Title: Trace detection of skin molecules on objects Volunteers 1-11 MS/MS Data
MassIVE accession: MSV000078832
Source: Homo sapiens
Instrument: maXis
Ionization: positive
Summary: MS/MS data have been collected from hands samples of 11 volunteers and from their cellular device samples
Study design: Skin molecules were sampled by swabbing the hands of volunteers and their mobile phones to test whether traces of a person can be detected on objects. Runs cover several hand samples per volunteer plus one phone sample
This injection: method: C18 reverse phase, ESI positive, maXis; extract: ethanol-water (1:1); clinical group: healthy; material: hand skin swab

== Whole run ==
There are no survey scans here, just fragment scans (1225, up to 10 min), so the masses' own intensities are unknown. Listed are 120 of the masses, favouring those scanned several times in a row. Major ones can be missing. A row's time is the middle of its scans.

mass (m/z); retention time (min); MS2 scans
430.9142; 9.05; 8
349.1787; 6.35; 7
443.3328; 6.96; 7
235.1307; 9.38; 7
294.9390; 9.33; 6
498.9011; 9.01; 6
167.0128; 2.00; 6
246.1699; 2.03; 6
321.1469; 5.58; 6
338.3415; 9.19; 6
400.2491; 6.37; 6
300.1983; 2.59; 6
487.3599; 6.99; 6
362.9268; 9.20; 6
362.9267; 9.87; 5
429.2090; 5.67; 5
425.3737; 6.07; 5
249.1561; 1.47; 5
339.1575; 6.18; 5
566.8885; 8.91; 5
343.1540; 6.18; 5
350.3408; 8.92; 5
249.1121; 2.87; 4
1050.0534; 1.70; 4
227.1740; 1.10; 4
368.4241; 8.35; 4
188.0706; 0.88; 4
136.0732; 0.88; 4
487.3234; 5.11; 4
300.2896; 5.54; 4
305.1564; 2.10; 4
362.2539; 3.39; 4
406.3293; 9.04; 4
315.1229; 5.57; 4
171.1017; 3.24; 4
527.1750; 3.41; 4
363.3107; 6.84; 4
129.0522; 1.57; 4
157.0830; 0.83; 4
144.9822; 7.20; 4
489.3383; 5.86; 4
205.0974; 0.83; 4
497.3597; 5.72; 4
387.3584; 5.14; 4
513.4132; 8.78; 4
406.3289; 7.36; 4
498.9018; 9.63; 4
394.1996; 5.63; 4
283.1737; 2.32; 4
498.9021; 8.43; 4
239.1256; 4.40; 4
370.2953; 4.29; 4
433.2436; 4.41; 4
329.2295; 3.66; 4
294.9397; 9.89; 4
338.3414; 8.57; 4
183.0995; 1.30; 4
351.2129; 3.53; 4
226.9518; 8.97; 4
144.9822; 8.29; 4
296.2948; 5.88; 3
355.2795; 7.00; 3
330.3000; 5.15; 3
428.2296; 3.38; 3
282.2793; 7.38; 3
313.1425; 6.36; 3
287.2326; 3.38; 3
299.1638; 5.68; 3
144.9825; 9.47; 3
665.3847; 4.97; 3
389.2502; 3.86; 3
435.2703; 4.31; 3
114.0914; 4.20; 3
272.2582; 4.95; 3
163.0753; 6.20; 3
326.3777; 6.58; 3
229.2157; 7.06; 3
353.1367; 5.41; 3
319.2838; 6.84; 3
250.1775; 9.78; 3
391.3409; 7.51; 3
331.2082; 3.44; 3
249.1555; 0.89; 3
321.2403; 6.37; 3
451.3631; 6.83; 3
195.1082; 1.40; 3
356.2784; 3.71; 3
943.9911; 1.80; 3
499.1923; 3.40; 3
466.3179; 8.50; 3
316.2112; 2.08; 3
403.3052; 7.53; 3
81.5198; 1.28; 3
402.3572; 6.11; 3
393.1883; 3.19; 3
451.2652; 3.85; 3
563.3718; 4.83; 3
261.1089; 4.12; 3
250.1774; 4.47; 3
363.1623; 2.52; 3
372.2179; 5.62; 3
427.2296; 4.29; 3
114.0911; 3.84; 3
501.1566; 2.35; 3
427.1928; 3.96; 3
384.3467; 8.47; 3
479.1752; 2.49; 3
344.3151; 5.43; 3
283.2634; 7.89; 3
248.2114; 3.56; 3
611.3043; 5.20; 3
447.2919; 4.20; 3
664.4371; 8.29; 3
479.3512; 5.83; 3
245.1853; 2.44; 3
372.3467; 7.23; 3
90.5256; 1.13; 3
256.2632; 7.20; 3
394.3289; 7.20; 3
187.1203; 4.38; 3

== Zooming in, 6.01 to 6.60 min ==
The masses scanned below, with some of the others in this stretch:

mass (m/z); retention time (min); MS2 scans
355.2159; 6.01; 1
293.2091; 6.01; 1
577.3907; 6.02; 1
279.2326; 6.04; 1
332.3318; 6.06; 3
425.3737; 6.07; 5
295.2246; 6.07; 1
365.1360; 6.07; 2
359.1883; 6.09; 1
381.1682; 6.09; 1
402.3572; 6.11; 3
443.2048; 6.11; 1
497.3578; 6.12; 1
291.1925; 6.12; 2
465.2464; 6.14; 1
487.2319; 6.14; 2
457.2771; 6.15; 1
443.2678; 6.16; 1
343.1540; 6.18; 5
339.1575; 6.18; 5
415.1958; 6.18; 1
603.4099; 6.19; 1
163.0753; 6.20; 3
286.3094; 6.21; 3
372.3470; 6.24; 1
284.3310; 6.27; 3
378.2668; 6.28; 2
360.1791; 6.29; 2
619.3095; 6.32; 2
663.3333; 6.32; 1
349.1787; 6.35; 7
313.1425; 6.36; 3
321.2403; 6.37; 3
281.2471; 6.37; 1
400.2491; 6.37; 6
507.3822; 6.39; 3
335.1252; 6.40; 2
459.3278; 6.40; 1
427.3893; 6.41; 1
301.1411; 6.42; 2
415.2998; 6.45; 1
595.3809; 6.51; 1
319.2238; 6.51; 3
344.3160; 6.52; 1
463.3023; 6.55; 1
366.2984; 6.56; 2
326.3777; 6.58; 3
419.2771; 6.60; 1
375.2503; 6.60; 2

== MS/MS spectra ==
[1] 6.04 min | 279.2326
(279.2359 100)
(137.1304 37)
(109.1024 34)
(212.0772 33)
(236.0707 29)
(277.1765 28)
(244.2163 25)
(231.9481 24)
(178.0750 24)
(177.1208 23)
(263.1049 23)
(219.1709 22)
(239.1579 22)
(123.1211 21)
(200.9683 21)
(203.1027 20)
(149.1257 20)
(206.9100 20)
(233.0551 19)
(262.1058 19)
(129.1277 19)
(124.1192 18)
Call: Low-mass fragments fit 129.1277 C8H17O+. No confident formula. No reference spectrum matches.

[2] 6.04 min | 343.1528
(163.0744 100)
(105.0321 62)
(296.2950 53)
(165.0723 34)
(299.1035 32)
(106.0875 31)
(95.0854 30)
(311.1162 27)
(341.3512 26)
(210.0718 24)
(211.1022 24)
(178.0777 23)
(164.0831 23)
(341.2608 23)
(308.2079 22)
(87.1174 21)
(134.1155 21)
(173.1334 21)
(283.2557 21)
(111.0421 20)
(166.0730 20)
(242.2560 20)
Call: Low-mass fragments fit 173.1334 C13H17+, 95.0854 C7H11+, 87.1174 C6H15+. No confident formula. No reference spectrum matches.

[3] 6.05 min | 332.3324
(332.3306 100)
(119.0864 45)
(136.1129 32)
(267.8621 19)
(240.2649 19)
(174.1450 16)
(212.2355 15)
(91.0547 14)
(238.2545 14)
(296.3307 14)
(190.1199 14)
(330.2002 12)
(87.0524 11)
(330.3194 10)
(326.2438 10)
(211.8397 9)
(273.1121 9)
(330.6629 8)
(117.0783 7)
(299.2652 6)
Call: Tentatively Benzyl-dimethyl-tetradecylammonium, CCCCCCCCCCCCCC[N+](C)(C)Cc1ccccc1 or a related isomer (C23H42N, [M]+).

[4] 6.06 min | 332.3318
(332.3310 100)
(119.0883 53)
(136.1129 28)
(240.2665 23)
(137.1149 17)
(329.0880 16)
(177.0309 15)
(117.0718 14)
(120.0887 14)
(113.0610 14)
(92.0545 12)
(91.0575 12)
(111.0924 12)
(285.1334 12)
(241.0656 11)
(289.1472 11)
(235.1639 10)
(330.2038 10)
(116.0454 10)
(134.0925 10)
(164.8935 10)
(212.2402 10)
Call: Ion formula probably C23H42N+. This scan alone may not settle the call. Much of the strong signal is not assigned to this ion.

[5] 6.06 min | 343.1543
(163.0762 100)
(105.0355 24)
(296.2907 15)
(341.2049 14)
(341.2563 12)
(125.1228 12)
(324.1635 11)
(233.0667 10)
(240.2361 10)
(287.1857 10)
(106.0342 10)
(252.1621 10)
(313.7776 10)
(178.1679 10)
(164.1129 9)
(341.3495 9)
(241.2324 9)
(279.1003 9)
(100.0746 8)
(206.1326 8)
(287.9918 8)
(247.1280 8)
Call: Ion formula probably C20H23O5+. This scan alone may not settle the call. Much of the strong signal is not assigned to this ion.

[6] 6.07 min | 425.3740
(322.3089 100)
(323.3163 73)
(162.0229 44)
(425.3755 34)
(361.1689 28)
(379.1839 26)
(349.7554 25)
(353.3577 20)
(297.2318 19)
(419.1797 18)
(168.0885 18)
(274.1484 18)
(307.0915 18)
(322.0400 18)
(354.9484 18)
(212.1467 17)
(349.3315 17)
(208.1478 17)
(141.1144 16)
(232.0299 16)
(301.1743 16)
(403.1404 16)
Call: Ion formula probably C25H49N2O3+. This scan alone may not settle the call. Much of the strong signal is not assigned to this ion.

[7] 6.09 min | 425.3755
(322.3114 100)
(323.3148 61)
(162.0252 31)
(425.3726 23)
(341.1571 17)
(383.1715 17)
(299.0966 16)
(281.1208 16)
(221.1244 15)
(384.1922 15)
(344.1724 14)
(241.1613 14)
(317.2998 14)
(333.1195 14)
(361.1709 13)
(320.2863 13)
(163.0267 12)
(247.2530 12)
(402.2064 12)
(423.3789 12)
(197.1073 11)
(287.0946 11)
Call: Ion formula probably C25H49N2O3+. This scan alone may not settle the call. Much of the strong signal is not assigned to this ion.

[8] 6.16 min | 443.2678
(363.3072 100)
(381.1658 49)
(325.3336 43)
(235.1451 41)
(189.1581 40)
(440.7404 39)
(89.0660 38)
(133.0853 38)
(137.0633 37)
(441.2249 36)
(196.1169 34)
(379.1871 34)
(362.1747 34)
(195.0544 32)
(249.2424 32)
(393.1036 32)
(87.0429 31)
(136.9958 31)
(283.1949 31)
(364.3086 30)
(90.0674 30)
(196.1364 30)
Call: Losses from the precursor: SO3 to 363.3072. Low-mass fragments fit 87.0429 C4H7O2+. No confident formula. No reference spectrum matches.

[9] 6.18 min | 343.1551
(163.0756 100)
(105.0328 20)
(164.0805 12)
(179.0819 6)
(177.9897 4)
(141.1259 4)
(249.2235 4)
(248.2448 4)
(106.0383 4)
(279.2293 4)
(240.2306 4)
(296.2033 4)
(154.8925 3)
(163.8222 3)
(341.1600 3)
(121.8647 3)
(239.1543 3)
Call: Tentatively Di(propylene glycol) dibenzoate, CC(COCC(C)OC(=O)c1ccccc1)OC(=O)c1ccccc1 or a related isomer (C20H22O5, [M+H]+). This scan alone may not settle the call. Confidence 0.52.
Peak formulas, by exact mass:
163.0756 C10H11O2+
105.0328 C7H5O+
Possible structures for C20H22O5 [M+H]+ (probability):
0.36 Di(propylene glycol) dibenzoate, CC(COCC(C)OC(=O)c1ccccc1)OC(=O)c1ccccc1
0.15 2-(2-benzoyloxypropoxy)propyl benzoate, CC(COC(=O)c1ccccc1)OCC(C)OC(=O)c1ccccc1
0.05 3-(3-benzoyloxypropoxy)propyl benzoate, O=C(OCCCOCCCOC(=O)c1ccccc1)c1ccccc1
0.44 something else

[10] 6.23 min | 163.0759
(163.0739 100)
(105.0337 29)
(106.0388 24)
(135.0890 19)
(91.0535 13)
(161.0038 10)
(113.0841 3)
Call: Ion formula probably C10H11O2+. This scan alone may not settle the call.

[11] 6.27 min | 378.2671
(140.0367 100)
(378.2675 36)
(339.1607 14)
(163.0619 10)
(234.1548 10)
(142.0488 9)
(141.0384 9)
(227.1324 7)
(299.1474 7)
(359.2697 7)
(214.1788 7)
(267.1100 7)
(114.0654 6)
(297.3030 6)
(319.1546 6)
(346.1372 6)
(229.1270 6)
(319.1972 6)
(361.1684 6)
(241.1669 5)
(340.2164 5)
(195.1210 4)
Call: Ion formula probably C22H36NO4+. Much of the strong signal is not assigned to this ion.

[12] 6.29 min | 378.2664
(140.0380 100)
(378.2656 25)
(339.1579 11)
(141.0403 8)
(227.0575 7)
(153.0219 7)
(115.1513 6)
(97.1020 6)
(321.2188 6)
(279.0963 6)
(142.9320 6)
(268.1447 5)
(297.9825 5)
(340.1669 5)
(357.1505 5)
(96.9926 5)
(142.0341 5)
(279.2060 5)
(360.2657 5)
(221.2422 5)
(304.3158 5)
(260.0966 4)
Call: Ion formula probably C22H36NO4+. Much of the strong signal is not assigned to this ion.

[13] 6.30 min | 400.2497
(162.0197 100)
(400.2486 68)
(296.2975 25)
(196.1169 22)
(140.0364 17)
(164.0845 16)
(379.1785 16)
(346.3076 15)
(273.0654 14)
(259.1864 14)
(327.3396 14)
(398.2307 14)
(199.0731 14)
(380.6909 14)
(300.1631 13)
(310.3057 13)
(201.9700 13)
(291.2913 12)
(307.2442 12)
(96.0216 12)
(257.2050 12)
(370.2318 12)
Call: Ion formula probably C19H39NNaO4S+. This scan alone may not settle the call.

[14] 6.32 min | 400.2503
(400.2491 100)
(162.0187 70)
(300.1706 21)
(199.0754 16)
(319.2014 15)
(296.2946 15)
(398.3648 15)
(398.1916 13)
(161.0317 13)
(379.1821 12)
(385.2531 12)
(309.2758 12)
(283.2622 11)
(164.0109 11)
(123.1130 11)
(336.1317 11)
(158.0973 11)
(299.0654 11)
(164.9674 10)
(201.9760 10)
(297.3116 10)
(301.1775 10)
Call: Ion formula probably C19H39NNaO4S+. This scan alone may not settle the call.

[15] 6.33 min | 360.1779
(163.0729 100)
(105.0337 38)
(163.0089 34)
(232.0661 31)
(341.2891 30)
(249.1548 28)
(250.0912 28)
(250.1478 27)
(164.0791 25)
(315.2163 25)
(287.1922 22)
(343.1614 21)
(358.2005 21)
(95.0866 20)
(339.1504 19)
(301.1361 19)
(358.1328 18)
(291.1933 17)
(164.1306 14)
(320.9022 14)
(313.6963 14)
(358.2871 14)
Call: Low-mass fragments fit 95.0866 C7H11+. Candidate ion formulas, none certain: C19H26N3O2S+, score 0.12. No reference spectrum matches.

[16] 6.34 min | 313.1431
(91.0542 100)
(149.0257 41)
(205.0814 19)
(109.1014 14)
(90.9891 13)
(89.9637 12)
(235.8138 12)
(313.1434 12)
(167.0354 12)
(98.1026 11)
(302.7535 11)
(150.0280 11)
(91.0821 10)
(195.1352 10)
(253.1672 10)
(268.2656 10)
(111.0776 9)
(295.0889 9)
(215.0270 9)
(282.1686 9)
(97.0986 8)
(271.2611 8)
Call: C17H22NaO4+; most likely C17H22O4 as [M+Na]+. No structure assigned.

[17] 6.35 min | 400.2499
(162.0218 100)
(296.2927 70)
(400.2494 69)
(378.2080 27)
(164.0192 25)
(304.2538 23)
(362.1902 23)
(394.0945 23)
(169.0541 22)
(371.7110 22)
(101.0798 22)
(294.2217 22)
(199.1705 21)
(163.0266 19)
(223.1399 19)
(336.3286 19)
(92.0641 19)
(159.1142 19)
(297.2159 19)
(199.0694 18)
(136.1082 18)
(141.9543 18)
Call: Ion formula probably C19H39NNaO4S+. This scan alone may not settle the call.

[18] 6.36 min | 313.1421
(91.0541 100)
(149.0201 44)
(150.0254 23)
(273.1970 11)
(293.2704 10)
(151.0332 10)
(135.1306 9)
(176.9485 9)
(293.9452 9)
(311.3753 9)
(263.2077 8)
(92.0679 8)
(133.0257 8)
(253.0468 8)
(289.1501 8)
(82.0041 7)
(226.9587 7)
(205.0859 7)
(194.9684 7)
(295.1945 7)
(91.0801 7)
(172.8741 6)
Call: C17H22NaO4+; most likely C17H22O4 as [M+Na]+. No structure assigned. This scan alone may not settle the call. Confidence 0.71.
Peak formulas, by exact mass:
205.0859 C12H13O3+
149.0201 C6H6NaO3+
133.0257 C6H6NaO2+
91.0541 C7H7+

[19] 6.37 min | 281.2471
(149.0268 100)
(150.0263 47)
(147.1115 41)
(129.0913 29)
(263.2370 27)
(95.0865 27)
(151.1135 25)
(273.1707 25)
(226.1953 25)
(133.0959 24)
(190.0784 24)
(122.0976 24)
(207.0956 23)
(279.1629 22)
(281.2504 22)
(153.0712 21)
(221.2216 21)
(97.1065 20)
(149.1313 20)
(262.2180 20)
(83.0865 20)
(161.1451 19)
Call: Low-mass fragments fit 129.0913 C7H13O2+, 95.0865 C7H11+, 83.0865 C6H11+. No confident formula. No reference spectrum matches.

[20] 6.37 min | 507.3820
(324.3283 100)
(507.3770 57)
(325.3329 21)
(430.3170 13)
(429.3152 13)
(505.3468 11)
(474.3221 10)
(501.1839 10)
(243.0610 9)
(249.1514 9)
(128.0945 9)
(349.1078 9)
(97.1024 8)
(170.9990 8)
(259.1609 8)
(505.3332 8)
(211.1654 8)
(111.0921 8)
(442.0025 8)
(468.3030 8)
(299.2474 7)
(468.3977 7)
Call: Low-mass fragments fit 111.0921 C6H11N2+. No confident formula. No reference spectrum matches.

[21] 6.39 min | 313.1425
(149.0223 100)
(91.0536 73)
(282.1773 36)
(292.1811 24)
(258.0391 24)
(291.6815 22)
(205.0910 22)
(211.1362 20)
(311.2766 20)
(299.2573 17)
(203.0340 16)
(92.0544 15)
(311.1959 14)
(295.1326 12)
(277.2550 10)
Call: Ion formula probably C17H22NaO4+. This scan alone may not settle the call.

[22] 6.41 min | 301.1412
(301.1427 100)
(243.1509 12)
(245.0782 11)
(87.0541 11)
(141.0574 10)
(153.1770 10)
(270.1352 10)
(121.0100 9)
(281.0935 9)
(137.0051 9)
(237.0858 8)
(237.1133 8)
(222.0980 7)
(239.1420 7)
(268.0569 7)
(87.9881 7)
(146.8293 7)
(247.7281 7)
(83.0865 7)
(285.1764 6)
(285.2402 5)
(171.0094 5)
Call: Ion formula probably C16H22NaO4+. This scan alone may not settle the call.

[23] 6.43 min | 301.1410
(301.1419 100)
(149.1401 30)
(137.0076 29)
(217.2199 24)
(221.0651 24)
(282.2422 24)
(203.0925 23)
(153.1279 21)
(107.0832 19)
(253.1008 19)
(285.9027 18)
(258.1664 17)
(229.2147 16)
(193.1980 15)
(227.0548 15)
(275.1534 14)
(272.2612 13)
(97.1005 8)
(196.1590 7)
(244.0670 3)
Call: Low-mass fragments fit 153.1279 C10H17O+, 149.1401 C5H17N4O+, 97.1005 C7H13+. No confident formula. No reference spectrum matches.

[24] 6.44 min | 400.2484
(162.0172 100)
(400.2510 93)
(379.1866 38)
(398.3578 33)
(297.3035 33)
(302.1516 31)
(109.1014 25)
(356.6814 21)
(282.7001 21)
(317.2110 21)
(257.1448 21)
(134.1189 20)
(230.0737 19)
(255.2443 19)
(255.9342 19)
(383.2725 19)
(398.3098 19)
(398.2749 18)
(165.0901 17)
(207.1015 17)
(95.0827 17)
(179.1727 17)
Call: Low-mass fragments fit 109.1014 C8H13+. No confident formula. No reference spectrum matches.

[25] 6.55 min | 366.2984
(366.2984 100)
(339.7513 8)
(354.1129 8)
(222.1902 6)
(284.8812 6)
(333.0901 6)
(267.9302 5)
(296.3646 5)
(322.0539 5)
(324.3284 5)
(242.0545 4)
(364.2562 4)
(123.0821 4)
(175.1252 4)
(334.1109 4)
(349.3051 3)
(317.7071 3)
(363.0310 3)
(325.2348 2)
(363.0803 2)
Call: The ion is C20H41NNaO3+. This ion alone may not settle the call.

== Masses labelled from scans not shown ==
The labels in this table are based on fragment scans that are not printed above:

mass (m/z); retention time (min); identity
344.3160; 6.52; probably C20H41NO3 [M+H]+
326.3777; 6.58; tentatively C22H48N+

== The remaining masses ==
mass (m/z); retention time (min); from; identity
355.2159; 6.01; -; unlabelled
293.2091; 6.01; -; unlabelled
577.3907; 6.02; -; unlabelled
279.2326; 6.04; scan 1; unlabelled
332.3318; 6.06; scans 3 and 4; tentatively Benzyl-dimethyl-tetradecylammonium or an isomer, C23H42N [M]+, usually a lab contaminant
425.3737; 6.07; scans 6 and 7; tentatively C25H49N2O3+ (the spectrum may be mixed)
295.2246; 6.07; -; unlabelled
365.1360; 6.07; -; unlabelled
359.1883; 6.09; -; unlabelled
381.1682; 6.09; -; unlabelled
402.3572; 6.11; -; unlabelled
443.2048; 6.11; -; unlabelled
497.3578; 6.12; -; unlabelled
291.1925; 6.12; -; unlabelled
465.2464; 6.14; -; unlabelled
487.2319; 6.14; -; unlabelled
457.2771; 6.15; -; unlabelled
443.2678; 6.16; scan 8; unlabelled
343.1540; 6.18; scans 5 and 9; tentatively Di(propylene glycol) dibenzoate or an isomer, C20H22O5 [M+H]+, usually a lab contaminant
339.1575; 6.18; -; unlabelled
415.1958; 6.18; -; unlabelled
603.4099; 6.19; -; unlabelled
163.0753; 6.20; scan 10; tentatively C10H11O2+
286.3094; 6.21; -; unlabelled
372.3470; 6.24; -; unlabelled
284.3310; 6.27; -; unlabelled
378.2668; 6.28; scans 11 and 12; tentatively C22H36NO4+ (the spectrum may be mixed)
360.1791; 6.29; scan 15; unlabelled
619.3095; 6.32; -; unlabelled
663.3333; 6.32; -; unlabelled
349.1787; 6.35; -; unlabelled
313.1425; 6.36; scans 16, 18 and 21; probably C17H22O4 [M+Na]+
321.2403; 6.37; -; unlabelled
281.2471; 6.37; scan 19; unlabelled
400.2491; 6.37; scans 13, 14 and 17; tentatively C19H39NNaO4S+
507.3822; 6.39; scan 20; unlabelled
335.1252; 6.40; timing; probably [M+2Na-H]+ of the molecule that gives 313.1425 (C17H22O4)
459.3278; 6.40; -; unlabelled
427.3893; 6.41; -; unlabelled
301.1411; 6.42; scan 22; tentatively C16H22NaO4+
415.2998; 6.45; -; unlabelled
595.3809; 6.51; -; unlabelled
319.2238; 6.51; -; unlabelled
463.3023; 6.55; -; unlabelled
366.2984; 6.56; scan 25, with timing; probably [M+Na]+ of the molecule that gives 344.3160 (C20H41NO3)
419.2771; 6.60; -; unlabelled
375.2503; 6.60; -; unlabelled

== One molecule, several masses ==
- At 6.36 min, 2 masses probably come from one molecule, C17H22O4: 313.1425 [M+Na]+ and 335.1252 [M+2Na-H]+.
- At 6.52 min, 2 masses probably come from one molecule, C20H41NO3: 344.3160 [M+H]+ and 366.2984 [M+Na]+.